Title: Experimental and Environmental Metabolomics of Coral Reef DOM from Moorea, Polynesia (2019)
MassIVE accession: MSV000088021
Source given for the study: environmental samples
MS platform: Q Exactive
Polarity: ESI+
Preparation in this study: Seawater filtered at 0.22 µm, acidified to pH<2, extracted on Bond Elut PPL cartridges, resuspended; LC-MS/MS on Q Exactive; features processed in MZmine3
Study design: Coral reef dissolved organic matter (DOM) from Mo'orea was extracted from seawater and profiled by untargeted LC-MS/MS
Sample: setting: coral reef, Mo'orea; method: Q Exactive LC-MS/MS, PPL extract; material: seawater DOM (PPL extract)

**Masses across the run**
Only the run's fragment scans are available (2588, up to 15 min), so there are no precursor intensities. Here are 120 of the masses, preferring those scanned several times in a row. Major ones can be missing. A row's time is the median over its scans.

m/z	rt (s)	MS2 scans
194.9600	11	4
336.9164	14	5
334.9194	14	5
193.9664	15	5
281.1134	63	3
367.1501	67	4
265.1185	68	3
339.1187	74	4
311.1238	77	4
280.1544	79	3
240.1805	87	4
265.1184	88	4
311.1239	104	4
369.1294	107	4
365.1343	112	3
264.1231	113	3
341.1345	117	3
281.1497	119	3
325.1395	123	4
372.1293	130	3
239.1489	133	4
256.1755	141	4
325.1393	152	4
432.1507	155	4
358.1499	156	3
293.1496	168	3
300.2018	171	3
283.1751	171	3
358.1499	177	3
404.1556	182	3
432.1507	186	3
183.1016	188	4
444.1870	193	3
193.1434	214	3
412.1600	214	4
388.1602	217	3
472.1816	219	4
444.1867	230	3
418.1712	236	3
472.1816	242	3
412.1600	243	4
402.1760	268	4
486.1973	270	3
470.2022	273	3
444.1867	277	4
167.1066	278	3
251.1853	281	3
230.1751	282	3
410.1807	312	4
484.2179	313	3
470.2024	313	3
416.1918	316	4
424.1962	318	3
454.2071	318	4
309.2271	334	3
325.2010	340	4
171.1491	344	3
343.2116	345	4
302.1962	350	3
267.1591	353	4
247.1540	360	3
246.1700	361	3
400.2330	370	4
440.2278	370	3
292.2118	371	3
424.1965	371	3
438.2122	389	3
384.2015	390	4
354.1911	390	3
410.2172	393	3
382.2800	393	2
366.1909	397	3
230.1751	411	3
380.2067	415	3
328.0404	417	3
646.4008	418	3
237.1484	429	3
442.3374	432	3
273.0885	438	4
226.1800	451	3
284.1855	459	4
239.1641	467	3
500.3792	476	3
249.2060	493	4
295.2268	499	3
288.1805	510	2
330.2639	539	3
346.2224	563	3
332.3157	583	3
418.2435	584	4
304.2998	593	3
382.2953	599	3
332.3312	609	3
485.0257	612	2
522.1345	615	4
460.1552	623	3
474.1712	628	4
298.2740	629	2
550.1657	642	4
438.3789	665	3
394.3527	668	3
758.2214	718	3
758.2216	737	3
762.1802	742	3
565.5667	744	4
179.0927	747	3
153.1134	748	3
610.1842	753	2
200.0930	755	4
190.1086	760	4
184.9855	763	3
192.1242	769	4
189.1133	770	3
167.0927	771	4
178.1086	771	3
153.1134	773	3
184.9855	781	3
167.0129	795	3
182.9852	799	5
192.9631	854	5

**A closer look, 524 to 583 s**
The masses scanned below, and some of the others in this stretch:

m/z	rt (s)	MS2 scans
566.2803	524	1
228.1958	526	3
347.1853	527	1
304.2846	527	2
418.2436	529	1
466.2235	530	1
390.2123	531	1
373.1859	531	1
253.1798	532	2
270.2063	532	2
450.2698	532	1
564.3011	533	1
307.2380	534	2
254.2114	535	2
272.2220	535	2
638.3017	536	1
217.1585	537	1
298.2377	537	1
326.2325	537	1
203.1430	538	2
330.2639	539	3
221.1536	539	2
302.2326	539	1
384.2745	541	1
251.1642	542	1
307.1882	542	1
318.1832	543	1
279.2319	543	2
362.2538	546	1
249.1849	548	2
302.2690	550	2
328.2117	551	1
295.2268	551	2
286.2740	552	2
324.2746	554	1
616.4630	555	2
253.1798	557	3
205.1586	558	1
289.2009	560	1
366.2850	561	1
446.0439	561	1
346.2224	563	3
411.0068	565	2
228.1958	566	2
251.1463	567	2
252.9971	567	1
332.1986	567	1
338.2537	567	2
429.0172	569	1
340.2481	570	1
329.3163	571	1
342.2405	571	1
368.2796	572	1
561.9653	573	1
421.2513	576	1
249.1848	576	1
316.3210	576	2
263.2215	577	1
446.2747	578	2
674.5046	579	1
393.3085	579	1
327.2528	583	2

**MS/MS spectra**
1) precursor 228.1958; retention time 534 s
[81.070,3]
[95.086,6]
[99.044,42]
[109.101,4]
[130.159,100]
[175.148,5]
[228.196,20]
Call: Ion C13H26NO2+, likely [M+H]+ of C13H25NO2; structure open.
Structure candidates for C13H25NO2 [M+H]+, most likely first: N-octyl-4-oxopentanamide, CCCCCCCCNC(=O)CCC(C)=O (0.35); something else (0.65)
Assigned peaks: 95.086 C7H11+; 99.044 C5H7O2+; 109.101 C8H13+; 130.159 C8H20N+ (C5H6O2 lost); 175.148 C13H19+ (2 H2O + NH3 lost); 228.196 C13H26NO2+ precursor

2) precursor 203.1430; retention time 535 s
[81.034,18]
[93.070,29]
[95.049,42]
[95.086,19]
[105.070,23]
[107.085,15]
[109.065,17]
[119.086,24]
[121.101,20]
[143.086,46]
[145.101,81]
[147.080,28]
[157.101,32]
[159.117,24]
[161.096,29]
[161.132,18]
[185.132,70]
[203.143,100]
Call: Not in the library, but it fragments like alpha-Cyperone (C=C(C)C1C=C2C(C)C(=O)CCC2(C)CC1) offset by -16.0313 = -CH4. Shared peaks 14, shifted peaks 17. Likely C14H18O, observed as [M+H]+. The formula is firmer than the structure.
Assigned peaks: 81.034 C5H5O+; 93.070 C7H9+; 95.049 C6H7O+; 95.086 C7H11+; 105.070 C8H9+ (C6H10O lost); 107.085 C8H11+ (C6H8O lost); 109.065 C7H9O+ (C7H10 lost); 119.086 C9H11+ (C5H8O lost); 121.101 C9H13+ (C5H6O lost); 143.086 C11H11+ (C3H8O lost); 145.101 C11H13+ (C3H6O lost); 147.080 C10H11O+ (C4H8 lost); 157.101 C12H13+ (C2H6O lost); 159.117 C12H15+ (C2H4O lost); 161.096 C11H13O+ (C3H6 lost); 161.132 C12H17+ (C2H2O lost); 185.132 C14H17+ (H2O lost); 203.143 C14H19O+ precursor

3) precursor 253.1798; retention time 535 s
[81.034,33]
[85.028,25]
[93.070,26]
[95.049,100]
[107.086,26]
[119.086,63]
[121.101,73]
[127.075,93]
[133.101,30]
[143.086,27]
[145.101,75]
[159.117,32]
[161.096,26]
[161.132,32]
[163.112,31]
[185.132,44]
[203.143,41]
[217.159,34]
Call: Composition C15H25O3+; not identified further.
Assigned peaks: 81.034 C5H5O+; 85.028 C4H5O2+; 93.070 C7H9+; 95.049 C6H7O+; 107.086 C8H11+; 119.086 C9H11+; 121.101 C9H13+; 127.075 C7H11O2+; 133.101 C10H13+; 159.117 C12H15+; 161.132 C12H17+ (C3H8O3 lost); 163.112 C11H15O+ (C4H10O2 lost); 185.132 C14H17+; 203.143 C14H19O+; 217.159 C15H21O+ (2 H2O lost)

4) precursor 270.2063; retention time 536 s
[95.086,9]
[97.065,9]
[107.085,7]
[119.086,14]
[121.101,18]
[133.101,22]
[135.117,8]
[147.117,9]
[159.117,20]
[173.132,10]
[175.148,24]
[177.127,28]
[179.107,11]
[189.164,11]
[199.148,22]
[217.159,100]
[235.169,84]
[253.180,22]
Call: Ion C15H28NO3+, likely [M+NH4]+ of C15H24O3; structure open.
Assigned peaks: 95.086 C7H11+; 97.065 C6H9O+; 107.085 C8H11+; 119.086 C9H11+; 121.101 C9H13+; 133.101 C10H13+; 135.117 C10H15+; 147.117 C11H15+; 159.117 C12H15+; 173.132 C13H17+; 175.148 C13H19+; 177.127 C12H17O+; 189.164 C14H21+; 199.148 C15H19+; 217.159 C15H21O+ (2 H2O + NH3 lost); 235.169 C15H23O2+ (H2O + NH3 lost); 253.180 C15H25O3+ (NH3 lost)

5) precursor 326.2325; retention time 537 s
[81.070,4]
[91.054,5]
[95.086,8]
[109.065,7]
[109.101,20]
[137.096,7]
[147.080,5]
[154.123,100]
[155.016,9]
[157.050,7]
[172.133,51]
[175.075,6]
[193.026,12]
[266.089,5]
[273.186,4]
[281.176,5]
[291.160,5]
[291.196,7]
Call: Composition C18H32NO4+; not identified further.
Assigned peaks: 81.070 C6H9+; 91.054 C7H7+; 95.086 C7H11+; 109.065 C7H9O+; 109.101 C8H13+; 137.096 C9H13O+; 147.080 C10H11O+; 154.123 C9H16NO+; 157.050 C7H9O4+; 172.133 C9H18NO2+; 175.075 C11H11O2+; 273.186 C18H25O2+ (2 H2O + NH3 lost); 291.196 C18H27O3+ (H2O + NH3 lost)

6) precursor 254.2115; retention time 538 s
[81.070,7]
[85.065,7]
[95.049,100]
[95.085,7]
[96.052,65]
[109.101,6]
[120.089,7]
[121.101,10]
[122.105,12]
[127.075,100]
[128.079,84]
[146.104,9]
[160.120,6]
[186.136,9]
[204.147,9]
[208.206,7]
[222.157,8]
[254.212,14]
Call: Composition C15H28NO2+; not identified further.
Assigned peaks: 81.070 C6H9+; 85.065 C5H9O+; 95.049 C6H7O+; 95.085 C7H11+; 109.101 C8H13+; 121.101 C9H13+; 127.075 C7H11O2+; 208.206 C14H26N+ (CH2O2 lost); 254.212 C15H28NO2+ precursor

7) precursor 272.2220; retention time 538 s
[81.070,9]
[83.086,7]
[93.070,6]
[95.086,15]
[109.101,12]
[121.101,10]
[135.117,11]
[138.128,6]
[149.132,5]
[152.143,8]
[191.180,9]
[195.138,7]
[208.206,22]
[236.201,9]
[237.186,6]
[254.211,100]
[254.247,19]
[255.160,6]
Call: Ion C15H30NO3+, likely [M+H]+ of C15H29NO3; structure open.
Structure candidates for C15H29NO3 [M+H]+, most likely first: 15-amino-15-oxopentadecanoic acid, NC(=O)CCCCCCCCCCCCCC(=O)O (in silico) (0.16); something else (0.84)
Assigned peaks: 81.070 C6H9+; 83.086 C6H11+; 93.070 C7H9+; 95.086 C7H11+; 109.101 C8H13+; 121.101 C9H13+; 135.117 C10H15+; 138.128 C9H16N+; 149.132 C11H17+; 152.143 C10H18N+; 191.180 C14H23+; 195.138 C12H19O2+; 208.206 C14H26N+ (CH2O2 + H2O lost); 236.201 C15H26NO+ (2 H2O lost); 237.186 C15H25O2+ (H2O + NH3 lost); 254.211 C15H28NO2+ (H2O lost)

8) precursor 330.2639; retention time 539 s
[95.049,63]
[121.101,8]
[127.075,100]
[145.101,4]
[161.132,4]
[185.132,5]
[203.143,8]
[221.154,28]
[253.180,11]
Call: Ion C18H36NO4+, likely [M+NH4]+ of C18H32O4; structure open.
Assigned peaks: 95.049 C6H7O+; 121.101 C9H13+; 127.075 C7H11O2+; 253.180 C15H25O3+

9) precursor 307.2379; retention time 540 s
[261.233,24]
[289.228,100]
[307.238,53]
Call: Composition C18H31N2O2+; not identified further.
Assigned peaks: 261.233 C17H29N2+ (CH2O2 lost); 289.228 C18H29N2O+ (H2O lost); 307.238 C18H31N2O2+ precursor

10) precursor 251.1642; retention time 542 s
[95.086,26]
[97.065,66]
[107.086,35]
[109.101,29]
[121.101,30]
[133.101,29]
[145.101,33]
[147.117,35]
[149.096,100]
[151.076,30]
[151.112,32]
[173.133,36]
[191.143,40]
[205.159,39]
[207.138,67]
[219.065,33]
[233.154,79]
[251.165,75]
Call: Ion C15H23O3+, likely [M+H]+ of C15H22O3; structure open.
Assigned peaks: 95.086 C7H11+; 97.065 C6H9O+; 107.086 C8H11+; 109.101 C8H13+; 121.101 C9H13+; 133.101 C10H13+; 145.101 C11H13+; 147.117 C11H15+; 149.096 C10H13O+; 151.076 C9H11O2+; 151.112 C10H15O+; 173.133 C13H17+ (C2H6O3 lost); 191.143 C13H19O+ (C2H4O2 lost); 205.159 C14H21O+ (CH2O2 lost); 207.138 C13H19O2+ (C2H4O lost); 233.154 C15H21O2+ (H2O lost); 251.165 C15H23O3+ precursor

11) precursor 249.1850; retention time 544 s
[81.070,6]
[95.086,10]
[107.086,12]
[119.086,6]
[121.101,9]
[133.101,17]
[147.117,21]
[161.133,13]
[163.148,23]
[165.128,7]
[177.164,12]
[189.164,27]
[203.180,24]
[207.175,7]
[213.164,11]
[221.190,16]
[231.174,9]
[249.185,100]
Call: Composition C16H25O2+; not identified further.
Assigned peaks: 81.070 C6H9+; 95.086 C7H11+; 107.086 C8H11+; 119.086 C9H11+; 121.101 C9H13+; 133.101 C10H13+; 147.117 C11H15+; 161.133 C12H17+ (C4H8O2 lost); 163.148 C12H19+ (C4H6O2 lost); 165.128 C11H17O+ (C5H8O lost); 177.164 C13H21+ (C3H4O2 lost); 189.164 C14H21+ (C2H4O2 lost); 203.180 C15H23+ (CH2O2 lost); 207.175 C14H23O+ (C2H2O lost); 213.164 C16H21+ (2 H2O lost); 221.190 C15H25O+ (CO lost); 231.174 C16H23O+ (H2O lost); 249.185 C16H25O2+ precursor

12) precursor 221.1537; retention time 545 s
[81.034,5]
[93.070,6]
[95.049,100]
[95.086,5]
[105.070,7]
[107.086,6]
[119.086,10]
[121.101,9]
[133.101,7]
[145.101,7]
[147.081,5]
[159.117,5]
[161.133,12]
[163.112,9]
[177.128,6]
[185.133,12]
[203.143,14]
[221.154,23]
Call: Composition C14H21O2+; not identified further.
Assigned peaks: 81.034 C5H5O+; 93.070 C7H9+; 95.049 C6H7O+; 95.086 C7H11+; 105.070 C8H9+; 107.086 C8H11+; 119.086 C9H11+; 121.101 C9H13+; 133.101 C10H13+ (C4H8O2 lost); 145.101 C11H13+ (C3H8O2 lost); 147.081 C10H11O+ (C4H10O lost); 159.117 C12H15+ (C2H6O2 lost); 161.133 C12H17+ (C2H4O2 lost); 163.112 C11H15O+ (C3H6O lost); 177.128 C12H17O+ (C2H4O lost); 185.133 C14H17+ (2 H2O lost); 203.143 C14H19O+ (H2O lost); 221.154 C14H21O2+ precursor

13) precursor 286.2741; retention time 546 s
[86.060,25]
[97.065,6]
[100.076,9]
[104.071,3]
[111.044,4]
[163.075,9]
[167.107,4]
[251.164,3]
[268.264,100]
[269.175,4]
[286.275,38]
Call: Ion C17H36NO2+, likely [M+H]+ of C17H35NO2; structure open.
Assigned peaks: 86.060 C4H8NO+; 97.065 C6H9O+; 100.076 C5H10NO+; 268.264 C17H34NO+ (H2O lost); 286.275 C17H36NO2+ precursor

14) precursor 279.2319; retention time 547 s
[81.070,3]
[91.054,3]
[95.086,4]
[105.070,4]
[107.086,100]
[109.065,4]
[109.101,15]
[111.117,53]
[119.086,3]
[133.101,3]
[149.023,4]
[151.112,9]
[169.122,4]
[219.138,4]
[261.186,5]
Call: Composition C18H31O2+; not identified further.
Assigned peaks: 95.086 C7H11+; 107.086 C8H11+; 109.065 C7H9O+; 109.101 C8H13+; 111.117 C8H15+; 151.112 C10H15O+; 169.122 C10H17O2+

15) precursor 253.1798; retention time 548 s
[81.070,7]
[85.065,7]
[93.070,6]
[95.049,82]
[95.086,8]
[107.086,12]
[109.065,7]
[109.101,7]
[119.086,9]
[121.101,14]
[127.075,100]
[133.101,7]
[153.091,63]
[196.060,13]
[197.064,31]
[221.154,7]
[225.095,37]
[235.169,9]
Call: Ion C15H25O3+, likely [M+H]+ of C15H24O3; structure open.
Assigned peaks: 81.070 C6H9+; 85.065 C5H9O+; 93.070 C7H9+; 95.049 C6H7O+; 95.086 C7H11+; 107.086 C8H11+; 109.065 C7H9O+; 109.101 C8H13+; 119.086 C9H11+; 121.101 C9H13+; 127.075 C7H11O2+; 133.101 C10H13+; 153.091 C9H13O2+; 221.154 C14H21O2+ (CH4O lost); 235.169 C15H23O2+ (H2O lost)

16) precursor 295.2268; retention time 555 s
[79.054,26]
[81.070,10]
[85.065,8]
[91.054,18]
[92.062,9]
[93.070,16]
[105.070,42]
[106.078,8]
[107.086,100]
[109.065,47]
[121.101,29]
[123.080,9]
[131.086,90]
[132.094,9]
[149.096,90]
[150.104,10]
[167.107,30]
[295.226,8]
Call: Composition C18H31O3+; not identified further.
Assigned peaks: 79.054 C6H7+; 81.070 C6H9+; 85.065 C5H9O+; 91.054 C7H7+; 93.070 C7H9+; 105.070 C8H9+; 107.086 C8H11+; 109.065 C7H9O+; 121.101 C9H13+; 123.080 C8H11O+; 131.086 C10H11+; 149.096 C10H13O+; 167.107 C10H15O2+; 295.226 C18H31O3+ precursor

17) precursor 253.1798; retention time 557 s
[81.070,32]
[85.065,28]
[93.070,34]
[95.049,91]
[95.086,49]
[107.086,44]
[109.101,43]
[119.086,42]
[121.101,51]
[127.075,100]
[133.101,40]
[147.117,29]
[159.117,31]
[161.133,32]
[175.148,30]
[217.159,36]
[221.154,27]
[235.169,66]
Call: Ion C15H25O3+, likely [M+H]+ of C15H24O3; structure open.
Assigned peaks: 81.070 C6H9+; 85.065 C5H9O+; 93.070 C7H9+; 95.049 C6H7O+; 95.086 C7H11+; 107.086 C8H11+; 109.101 C8H13+; 119.086 C9H11+; 121.101 C9H13+; 127.075 C7H11O2+; 133.101 C10H13+; 147.117 C11H15+; 159.117 C12H15+; 161.133 C12H17+ (C3H8O3 lost); 175.148 C13H19+ (C2H6O3 lost); 217.159 C15H21O+ (2 H2O lost); 221.154 C14H21O2+ (CH4O lost); 235.169 C15H23O2+ (H2O lost)

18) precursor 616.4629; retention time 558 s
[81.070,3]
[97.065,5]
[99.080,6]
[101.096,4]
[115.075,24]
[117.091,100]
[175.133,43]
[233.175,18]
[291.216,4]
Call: [M+NH4]+ of C30H62O11: PPG (10), CC(O)COC(C)COC(C)COC(C)COC(C)COC(C)COC(C)COC(C)COC(C)COC(C)CO, or an isomer much like it. Likely class: Organooxygen compounds.
Structure candidates for C30H62O11 [M+NH4]+, most likely first: PPG (10), CC(O)COC(C)COC(C)COC(C)COC(C)COC(C)COC(C)COC(C)COC(C)COC(C)CO (0.48); CC(O)COC(C)COC(C)COC(C)COC(C)COCC(C)OCC(C)OCC(C)OCC(C)OCC(C)O (0.10); something else (0.42)
Assigned peaks: 97.065 C6H9O+; 99.080 C6H11O+; 101.096 C6H13O+; 115.075 C6H11O2+; 117.091 C6H13O2+; 175.133 C9H19O3+; 233.175 C12H25O4+

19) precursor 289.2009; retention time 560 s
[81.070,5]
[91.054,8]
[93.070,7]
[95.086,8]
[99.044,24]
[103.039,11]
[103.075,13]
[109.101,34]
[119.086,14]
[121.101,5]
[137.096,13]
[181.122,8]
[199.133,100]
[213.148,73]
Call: Ion C15H29O5+, likely [M+H]+ of C15H28O5; structure open.
Assigned peaks: 81.070 C6H9+; 91.054 C7H7+; 93.070 C7H9+; 95.086 C7H11+; 99.044 C5H7O2+; 103.039 C4H7O3+; 103.075 C5H11O2+; 109.101 C8H13+; 119.086 C9H11+; 121.101 C9H13+; 137.096 C9H13O+; 199.133 C11H19O3+ (C4H10O2 lost); 213.148 C12H21O3+ (C3H8O2 lost)

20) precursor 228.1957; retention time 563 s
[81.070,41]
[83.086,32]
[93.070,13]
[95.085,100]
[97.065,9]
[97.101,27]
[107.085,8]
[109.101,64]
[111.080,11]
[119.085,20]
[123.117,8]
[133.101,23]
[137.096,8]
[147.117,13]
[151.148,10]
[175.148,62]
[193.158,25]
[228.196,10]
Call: Composition C13H26NO2+; not identified further. Likely class: Fatty Acyls.
Assigned peaks: 81.070 C6H9+; 83.086 C6H11+; 93.070 C7H9+; 95.085 C7H11+; 97.065 C6H9O+; 97.101 C7H13+; 107.085 C8H11+; 109.101 C8H13+; 111.080 C7H11O+; 119.085 C9H11+; 123.117 C9H15+; 133.101 C10H13+; 147.117 C11H15+; 151.148 C11H19+ (C2H7NO2 lost); 175.148 C13H19+ (2 H2O + NH3 lost); 193.158 C13H21O+ (H2O + NH3 lost); 228.196 C13H26NO2+ precursor

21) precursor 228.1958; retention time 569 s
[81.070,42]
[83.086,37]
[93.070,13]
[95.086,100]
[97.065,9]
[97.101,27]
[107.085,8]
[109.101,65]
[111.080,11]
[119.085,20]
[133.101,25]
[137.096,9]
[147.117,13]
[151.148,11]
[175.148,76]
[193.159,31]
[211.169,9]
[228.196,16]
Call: Composition C13H26NO2+; not identified further. Likely class: Fatty Acyls.
Assigned peaks: 81.070 C6H9+; 83.086 C6H11+; 93.070 C7H9+; 95.086 C7H11+; 97.065 C6H9O+; 97.101 C7H13+; 107.085 C8H11+; 109.101 C8H13+; 111.080 C7H11O+; 119.085 C9H11+; 133.101 C10H13+; 147.117 C11H15+; 151.148 C11H19+ (C2H7NO2 lost); 175.148 C13H19+ (2 H2O + NH3 lost); 193.159 C13H21O+ (H2O + NH3 lost); 211.169 C13H23O2+ (NH3 lost); 228.196 C13H26NO2+ precursor

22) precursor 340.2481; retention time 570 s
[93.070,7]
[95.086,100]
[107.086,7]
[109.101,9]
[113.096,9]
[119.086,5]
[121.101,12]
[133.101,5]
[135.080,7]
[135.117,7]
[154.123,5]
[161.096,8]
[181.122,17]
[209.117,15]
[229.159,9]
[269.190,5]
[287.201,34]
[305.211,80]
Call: Composition C19H34NO4+; not identified further.
Assigned peaks: 93.070 C7H9+; 95.086 C7H11+; 107.086 C8H11+; 109.101 C8H13+; 113.096 C7H13O+; 119.086 C9H11+; 121.101 C9H13+; 133.101 C10H13+; 135.080 C9H11O+; 135.117 C10H15+; 154.123 C9H16NO+; 161.096 C11H13O+; 181.122 C11H17O2+; 209.117 C12H17O3+; 229.159 C16H21O+; 269.190 C19H25O+; 287.201 C19H27O2+ (2 H2O + NH3 lost); 305.211 C19H29O3+ (H2O + NH3 lost)

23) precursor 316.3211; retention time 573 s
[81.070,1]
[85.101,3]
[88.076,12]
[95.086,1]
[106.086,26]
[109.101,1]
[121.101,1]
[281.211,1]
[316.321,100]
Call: Composition C19H42NO2+; not identified further.
Assigned peaks: 81.070 C6H9+; 85.101 C6H13+; 95.086 C7H11+; 109.101 C8H13+; 316.321 C19H42NO2+ precursor

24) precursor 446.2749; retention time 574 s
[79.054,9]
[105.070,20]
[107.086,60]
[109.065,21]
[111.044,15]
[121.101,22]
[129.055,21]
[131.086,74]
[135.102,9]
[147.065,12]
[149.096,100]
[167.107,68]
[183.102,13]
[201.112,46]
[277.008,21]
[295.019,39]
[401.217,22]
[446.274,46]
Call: Ion C22H40NO8+, likely [M+NH4]+ of C22H36O8; structure open.
Assigned peaks: 79.054 C6H7+; 105.070 C8H9+; 107.086 C8H11+; 109.065 C7H9O+; 111.044 C6H7O2+; 121.101 C9H13+; 129.055 C6H9O3+; 131.086 C10H11+; 135.102 C6H15O3+; 147.065 C6H11O4+; 149.096 C10H13O+; 167.107 C10H15O2+; 183.102 C10H15O3+; 201.112 C10H17O4+; 401.217 C20H33O8+ (C2H7N lost); 446.274 C22H40NO8+ precursor

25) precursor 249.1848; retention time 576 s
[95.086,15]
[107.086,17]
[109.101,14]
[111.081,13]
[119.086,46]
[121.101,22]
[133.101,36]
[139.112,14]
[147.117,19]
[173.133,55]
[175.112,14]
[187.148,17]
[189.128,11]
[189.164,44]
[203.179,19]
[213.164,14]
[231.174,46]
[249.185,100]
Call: Composition C16H25O2+; not identified further.
Assigned peaks: 95.086 C7H11+; 107.086 C8H11+; 109.101 C8H13+; 111.081 C7H11O+; 119.086 C9H11+; 121.101 C9H13+; 133.101 C10H13+; 139.112 C9H15O+; 147.117 C11H15+; 173.133 C13H17+ (C3H8O2 lost); 175.112 C12H15O+ (C4H10O lost); 187.148 C14H19+ (C2H6O2 lost); 189.128 C13H17O+ (C3H8O lost); 189.164 C14H21+ (C2H4O2 lost); 203.179 C15H23+ (CH2O2 lost); 213.164 C16H21+ (2 H2O lost); 231.174 C16H23O+ (H2O lost); 249.185 C16H25O2+ precursor

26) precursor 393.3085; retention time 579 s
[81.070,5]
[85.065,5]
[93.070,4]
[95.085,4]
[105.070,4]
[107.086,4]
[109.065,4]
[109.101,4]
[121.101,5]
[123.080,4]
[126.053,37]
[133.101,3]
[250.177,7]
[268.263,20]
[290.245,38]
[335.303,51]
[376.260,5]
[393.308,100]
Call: Tentatively Myristamidopropyl betaine, CCCCCCCCCCCCCC(=O)NCCC[N+](C)(C)CC(=O)[O-] or a related isomer (C21H42N2O3, [M+Na]+). Likely class: Carboxylic acids and derivatives.
Assigned peaks: 81.070 C6H9+; 85.065 C5H9O+; 93.070 C7H9+; 95.085 C7H11+; 105.070 C8H9+; 107.086 C8H11+; 109.065 C7H9O+; 109.101 C8H13+; 121.101 C9H13+; 123.080 C8H11O+; 126.053 C4H9NNaO2+; 133.101 C10H13+; 250.177 C13H25NNaO2+; 268.263 C17H34NO+; 290.245 C17H33NNaO+; 335.303 C19H40N2NaO+ (C2H2O2 lost); 393.308 C21H42N2NaO3+ precursor

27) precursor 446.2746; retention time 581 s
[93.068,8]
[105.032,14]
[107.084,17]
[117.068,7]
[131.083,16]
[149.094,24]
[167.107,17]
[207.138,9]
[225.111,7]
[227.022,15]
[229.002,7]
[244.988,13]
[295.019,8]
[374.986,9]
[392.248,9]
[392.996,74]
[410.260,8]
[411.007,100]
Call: Composition C22H40NO8+; not identified further. A better scan would help confirm this. Some main peaks are unassigned, so the spectrum may be mixed.

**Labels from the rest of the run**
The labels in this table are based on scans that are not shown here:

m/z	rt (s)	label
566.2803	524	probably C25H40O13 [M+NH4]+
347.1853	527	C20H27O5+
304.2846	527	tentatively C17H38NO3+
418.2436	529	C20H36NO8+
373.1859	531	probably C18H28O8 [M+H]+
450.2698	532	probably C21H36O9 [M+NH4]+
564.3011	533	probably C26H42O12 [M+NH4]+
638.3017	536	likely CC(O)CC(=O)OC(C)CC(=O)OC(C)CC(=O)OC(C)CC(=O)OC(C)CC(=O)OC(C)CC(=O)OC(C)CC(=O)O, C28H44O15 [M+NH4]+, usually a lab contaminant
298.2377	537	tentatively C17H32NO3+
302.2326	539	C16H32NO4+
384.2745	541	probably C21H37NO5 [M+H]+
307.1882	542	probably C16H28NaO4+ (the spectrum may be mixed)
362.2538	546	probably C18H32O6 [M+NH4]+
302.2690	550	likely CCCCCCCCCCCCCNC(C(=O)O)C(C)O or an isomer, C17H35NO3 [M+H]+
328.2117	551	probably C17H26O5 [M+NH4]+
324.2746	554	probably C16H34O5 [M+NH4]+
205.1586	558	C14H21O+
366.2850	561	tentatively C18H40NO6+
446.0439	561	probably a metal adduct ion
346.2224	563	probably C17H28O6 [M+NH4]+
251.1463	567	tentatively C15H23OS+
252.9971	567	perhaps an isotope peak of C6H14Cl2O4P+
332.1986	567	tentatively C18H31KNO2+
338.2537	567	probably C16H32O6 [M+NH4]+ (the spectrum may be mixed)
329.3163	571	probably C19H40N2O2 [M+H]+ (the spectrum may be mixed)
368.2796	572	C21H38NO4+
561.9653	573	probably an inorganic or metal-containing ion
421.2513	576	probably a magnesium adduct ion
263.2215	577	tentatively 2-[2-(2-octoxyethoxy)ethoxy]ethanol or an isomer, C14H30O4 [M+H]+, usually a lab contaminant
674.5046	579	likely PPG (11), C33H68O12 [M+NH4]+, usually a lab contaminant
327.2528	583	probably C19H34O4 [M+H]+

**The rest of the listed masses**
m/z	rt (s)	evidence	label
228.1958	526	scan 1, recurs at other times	probably C13H25NO2 [M+H]+ (perhaps background, or a peak's tail)
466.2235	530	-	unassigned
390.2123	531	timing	probably [M+NH4]+ of the molecule that gives 373.1859 (C18H28O8)
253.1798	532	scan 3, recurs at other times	C15H25O3+ (perhaps background, or a peak's tail)
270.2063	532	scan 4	probably C15H24O3 [M+NH4]+
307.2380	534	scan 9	C18H31N2O2+
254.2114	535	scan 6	C15H28NO2+
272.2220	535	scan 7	probably C15H29NO3 [M+H]+
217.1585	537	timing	probably [M+H-2H2O]+ of the molecule that gives 270.2063 (C15H24O3)
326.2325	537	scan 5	C18H32NO4+
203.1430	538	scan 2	probably C14H18O [M+H]+
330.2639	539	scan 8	probably C18H32O4 [M+NH4]+
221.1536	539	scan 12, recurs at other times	C14H21O2+ (perhaps background, or a peak's tail)
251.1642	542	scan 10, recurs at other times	probably C15H22O3 [M+H]+ (perhaps background, or a peak's tail)
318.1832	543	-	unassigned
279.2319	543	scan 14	C18H31O2+
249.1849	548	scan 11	C16H25O2+
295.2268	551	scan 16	C18H31O3+
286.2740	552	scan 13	probably C17H35NO2 [M+H]+
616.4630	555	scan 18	PPG (10) or an isomer, C30H62O11 [M+NH4]+, usually a lab contaminant
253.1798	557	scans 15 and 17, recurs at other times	probably C15H24O3 [M+H]+ (perhaps background, or a peak's tail)
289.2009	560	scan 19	probably C15H28O5 [M+H]+
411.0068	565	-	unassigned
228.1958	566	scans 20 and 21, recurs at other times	C13H26NO2+ (perhaps background, or a peak's tail)
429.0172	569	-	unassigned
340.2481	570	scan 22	C19H34NO4+
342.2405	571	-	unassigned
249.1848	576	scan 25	C16H25O2+
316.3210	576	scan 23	C19H42NO2+
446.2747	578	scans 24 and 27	probably C22H36O8 [M+NH4]+
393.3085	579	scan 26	tentatively Myristamidopropyl betaine or an isomer, C21H42N2O3 [M+Na]+, usually a lab contaminant

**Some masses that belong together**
- At 531 s, 2 masses probably come from one molecule, C18H28O8: 373.1859 [M+H]+ and 390.2123 [M+NH4]+.
- At 532 s, 2 masses probably come from one molecule, C15H24O3: 270.2063 [M+NH4]+ and 217.1585 [M+H-2H2O]+.